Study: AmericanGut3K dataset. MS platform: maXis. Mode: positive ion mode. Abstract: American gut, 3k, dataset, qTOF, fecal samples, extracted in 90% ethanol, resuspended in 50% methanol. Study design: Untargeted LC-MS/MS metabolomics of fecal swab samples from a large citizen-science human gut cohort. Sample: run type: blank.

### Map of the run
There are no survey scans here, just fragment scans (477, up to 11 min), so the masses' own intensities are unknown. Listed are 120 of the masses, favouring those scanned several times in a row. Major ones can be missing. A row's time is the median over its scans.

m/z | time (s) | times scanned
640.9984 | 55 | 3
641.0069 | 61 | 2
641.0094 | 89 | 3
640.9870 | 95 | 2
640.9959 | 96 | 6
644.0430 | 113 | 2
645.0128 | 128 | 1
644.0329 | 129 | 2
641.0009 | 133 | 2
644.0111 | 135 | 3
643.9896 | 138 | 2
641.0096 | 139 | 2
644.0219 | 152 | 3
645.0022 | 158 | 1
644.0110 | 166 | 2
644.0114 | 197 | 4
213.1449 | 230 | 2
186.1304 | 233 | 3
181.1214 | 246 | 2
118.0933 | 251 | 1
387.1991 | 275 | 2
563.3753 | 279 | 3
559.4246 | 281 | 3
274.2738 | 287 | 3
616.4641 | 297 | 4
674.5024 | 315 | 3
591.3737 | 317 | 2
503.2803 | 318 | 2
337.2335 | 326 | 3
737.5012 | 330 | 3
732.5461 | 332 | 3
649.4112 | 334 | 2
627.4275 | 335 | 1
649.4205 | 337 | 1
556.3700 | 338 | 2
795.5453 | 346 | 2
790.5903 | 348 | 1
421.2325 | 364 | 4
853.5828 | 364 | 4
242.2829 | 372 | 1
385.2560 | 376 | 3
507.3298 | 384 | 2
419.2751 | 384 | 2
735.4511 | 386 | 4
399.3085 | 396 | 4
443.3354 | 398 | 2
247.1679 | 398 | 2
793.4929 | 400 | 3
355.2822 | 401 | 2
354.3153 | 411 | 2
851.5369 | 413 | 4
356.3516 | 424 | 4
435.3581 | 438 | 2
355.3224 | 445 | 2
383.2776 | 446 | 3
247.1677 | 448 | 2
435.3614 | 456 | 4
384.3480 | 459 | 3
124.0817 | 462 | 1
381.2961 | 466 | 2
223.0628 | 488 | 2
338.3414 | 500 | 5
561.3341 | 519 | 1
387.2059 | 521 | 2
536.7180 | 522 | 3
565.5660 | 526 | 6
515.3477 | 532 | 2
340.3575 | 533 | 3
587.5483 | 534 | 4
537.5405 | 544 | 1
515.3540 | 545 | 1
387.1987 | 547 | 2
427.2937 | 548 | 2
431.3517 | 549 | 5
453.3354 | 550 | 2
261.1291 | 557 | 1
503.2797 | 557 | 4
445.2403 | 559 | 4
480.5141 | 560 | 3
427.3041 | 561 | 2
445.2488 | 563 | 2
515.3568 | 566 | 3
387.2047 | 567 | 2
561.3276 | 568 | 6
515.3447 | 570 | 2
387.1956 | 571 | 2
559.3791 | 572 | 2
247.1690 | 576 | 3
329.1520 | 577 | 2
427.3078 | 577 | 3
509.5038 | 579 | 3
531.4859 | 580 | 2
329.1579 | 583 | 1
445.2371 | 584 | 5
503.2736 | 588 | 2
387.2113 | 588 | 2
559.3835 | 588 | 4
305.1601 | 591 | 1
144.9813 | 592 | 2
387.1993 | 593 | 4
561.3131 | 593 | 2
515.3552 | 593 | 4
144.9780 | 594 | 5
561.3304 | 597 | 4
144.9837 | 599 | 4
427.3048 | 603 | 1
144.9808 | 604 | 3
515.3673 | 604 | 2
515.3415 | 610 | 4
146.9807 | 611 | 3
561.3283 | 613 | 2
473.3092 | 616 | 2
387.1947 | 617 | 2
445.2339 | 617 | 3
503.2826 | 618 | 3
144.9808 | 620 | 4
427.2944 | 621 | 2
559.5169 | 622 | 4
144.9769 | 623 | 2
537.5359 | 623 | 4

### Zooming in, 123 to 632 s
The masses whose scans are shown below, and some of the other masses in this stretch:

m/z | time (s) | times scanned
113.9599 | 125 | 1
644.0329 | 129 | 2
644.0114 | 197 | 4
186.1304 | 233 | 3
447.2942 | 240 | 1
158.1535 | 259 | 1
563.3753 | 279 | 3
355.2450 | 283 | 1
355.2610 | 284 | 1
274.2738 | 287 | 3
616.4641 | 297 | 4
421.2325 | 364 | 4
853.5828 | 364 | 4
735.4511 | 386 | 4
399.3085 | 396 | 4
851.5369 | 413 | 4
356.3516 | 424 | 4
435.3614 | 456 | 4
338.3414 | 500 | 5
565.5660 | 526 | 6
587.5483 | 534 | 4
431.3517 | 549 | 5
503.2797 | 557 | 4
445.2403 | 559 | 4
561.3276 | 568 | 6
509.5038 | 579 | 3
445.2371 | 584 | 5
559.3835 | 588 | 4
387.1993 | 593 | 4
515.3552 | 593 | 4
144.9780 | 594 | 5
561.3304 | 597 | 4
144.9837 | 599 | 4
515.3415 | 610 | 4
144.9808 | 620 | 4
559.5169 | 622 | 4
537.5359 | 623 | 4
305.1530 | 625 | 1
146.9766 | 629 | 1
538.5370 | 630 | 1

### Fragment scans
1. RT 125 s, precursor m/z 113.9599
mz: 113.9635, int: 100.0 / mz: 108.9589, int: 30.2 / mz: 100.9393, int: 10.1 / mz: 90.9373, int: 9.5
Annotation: Reads as inorganic or metal-containing ion. This scan alone may not settle the call.

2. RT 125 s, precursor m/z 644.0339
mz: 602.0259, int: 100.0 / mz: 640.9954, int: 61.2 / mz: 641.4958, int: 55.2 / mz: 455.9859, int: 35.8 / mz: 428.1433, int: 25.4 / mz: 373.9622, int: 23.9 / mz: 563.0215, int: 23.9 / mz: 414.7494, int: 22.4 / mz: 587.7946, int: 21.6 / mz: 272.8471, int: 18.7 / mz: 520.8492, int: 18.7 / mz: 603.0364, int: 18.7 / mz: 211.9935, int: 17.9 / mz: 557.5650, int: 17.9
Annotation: Best ion formula, uncertain: C35H19BrNO7+.

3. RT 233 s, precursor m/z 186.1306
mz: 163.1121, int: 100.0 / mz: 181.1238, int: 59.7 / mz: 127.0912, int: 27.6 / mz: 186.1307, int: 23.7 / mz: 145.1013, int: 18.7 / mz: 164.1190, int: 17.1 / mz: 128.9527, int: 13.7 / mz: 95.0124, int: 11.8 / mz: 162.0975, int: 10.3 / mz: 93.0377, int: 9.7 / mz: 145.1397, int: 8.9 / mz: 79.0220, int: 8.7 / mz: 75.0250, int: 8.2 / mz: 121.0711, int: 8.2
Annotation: No confident formula. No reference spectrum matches.

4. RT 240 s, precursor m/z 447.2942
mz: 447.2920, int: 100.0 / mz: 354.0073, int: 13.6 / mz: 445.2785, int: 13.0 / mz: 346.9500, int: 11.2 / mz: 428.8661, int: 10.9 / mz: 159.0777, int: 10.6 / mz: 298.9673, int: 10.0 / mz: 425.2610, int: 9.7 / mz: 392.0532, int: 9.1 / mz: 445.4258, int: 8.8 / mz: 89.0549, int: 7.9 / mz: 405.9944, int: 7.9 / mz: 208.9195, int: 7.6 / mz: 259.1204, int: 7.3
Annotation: Best ion formula, uncertain: C21H44NaO8+. Another ion of the same compound would help confirm this.

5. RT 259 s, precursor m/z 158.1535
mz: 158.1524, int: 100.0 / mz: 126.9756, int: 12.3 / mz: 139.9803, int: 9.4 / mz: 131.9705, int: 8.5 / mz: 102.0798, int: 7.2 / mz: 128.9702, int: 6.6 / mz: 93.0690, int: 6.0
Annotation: Best ion formula, uncertain: C9H20NO+. This scan alone may not settle the call.

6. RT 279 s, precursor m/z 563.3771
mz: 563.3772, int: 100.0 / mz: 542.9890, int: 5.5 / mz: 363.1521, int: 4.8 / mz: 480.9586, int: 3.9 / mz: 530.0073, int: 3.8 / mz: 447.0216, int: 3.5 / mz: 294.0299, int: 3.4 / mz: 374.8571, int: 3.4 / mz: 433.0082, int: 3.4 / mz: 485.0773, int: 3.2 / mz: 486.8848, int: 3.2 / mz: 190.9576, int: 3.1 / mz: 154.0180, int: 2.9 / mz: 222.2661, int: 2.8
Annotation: The ion is C27H56NaO10+. Another ion of the same compound would help confirm this.

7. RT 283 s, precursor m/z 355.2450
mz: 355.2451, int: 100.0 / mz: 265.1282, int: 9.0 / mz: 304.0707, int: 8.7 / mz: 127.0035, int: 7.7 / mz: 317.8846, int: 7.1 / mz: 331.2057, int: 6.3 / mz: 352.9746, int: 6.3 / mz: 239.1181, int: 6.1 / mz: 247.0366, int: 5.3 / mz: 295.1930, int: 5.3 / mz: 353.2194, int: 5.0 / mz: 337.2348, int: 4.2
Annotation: Precursor loses H2O to 337.2348. The ion is C18H36NaO5+. Another ion of the same compound would help confirm this.

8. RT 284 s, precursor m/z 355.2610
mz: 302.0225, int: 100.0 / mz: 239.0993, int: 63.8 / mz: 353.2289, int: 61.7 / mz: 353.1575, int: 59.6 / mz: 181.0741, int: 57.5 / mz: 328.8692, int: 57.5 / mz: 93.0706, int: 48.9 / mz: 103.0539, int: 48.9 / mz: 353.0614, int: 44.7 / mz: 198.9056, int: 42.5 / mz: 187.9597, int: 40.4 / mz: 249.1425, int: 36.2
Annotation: Best ion formula, uncertain: C24H35O2+. This scan alone may not settle the call.

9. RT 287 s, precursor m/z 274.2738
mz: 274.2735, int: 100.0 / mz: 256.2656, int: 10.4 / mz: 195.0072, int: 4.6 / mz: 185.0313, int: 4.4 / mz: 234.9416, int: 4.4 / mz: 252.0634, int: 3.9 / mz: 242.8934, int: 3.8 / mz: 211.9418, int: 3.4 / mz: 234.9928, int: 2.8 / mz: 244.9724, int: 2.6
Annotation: Best ion formula, uncertain: C16H36NO2+.

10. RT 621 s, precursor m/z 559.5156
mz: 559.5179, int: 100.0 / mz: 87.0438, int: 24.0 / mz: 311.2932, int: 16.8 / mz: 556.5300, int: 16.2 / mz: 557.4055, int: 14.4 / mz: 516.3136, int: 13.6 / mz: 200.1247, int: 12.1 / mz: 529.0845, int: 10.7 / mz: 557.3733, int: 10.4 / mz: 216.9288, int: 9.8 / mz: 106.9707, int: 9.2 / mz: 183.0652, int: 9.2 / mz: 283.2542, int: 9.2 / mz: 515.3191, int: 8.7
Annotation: Best ion formula, uncertain: C34H68N2NaO2+. Another ion of the same compound would help confirm this.

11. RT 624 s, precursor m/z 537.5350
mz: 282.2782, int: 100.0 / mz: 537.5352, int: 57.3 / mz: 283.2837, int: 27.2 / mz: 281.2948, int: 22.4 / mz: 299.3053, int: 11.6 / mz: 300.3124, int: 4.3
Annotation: [M+H]+ of C34H68N2O2; a weak lead is N-[2-(hexadecanoylamino)ethyl]hexadecanamide, CCCCCCCCCCCCCCCC(=O)NCCNC(=O)CCCCCCCCCCCCCCC or something close to it. Class: Fatty Acyls.

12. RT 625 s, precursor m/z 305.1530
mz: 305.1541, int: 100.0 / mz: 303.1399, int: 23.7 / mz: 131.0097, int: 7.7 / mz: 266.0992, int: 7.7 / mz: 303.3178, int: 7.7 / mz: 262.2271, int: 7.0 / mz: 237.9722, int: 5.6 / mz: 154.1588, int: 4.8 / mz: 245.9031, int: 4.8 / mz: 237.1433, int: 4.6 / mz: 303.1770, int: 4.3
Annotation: Best ion formula, uncertain: C16H22ClN4+. This scan alone may not settle the call.

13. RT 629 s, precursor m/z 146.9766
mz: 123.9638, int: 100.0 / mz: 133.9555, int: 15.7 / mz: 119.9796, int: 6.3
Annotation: Reads as inorganic or metal-containing ion.

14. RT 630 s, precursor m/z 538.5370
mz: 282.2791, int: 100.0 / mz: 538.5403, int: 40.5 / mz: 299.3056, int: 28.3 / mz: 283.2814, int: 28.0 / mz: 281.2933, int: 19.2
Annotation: [M+H]+ of C34H68N2O2; a weak lead is N-[2-(hexadecanoylamino)ethyl]hexadecanamide, CCCCCCCCCCCCCCCC(=O)NCCNC(=O)CCCCCCCCCCCCCCC or something close to it. Class: Fatty Acyls. What was isolated is the M+1 isotope of that ion.

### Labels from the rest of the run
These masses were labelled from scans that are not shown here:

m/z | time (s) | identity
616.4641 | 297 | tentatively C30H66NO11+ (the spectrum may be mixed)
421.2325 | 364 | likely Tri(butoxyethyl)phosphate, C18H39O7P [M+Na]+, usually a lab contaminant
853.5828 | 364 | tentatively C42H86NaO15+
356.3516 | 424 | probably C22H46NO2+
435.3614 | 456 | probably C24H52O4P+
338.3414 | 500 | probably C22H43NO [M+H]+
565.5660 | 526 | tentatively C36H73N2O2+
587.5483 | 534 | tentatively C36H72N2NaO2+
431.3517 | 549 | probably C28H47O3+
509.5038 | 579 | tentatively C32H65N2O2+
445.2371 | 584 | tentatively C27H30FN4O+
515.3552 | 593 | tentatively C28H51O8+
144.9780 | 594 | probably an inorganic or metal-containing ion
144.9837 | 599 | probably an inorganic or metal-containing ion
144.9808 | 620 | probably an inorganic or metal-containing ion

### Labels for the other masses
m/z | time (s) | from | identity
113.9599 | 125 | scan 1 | probably an inorganic or metal-containing ion
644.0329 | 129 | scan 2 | tentatively C35H19BrNO7+
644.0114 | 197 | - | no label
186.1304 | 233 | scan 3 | no label
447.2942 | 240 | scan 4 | tentatively C21H44NaO8+
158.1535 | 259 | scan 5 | tentatively C9H20NO+
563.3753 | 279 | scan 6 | probably C27H56NaO10+
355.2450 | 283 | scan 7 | probably C18H36NaO5+
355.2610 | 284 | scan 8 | tentatively C24H35O2+
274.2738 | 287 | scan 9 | tentatively C16H36NO2+
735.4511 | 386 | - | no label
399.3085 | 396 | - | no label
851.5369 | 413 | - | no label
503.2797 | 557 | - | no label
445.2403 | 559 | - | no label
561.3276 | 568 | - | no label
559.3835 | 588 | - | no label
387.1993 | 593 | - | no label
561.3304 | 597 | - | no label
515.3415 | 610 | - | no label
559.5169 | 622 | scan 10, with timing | probably [M+Na]+ of the molecule that gives 537.5359 (tentatively N-[2-(hexadecanoylamino)ethyl]hexadecanamide or an isomer), usually a lab contaminant
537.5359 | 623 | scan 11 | tentatively N-[2-(hexadecanoylamino)ethyl]hexadecanamide or an isomer, C34H68N2O2 [M+H]+, usually a lab contaminant
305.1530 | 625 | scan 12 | tentatively C16H22ClN4+
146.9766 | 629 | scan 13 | probably an inorganic or metal-containing ion
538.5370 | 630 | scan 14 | perhaps an isotope peak of C34H69N2O2+

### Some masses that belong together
- At 623 s, 2 masses probably come from one molecule, tentatively N-[2-(hexadecanoylamino)ethyl]hexadecanamide or an isomer (C34H68N2O2), usually a lab contaminant: 537.5359 [M+H]+ and 559.5169 [M+Na]+.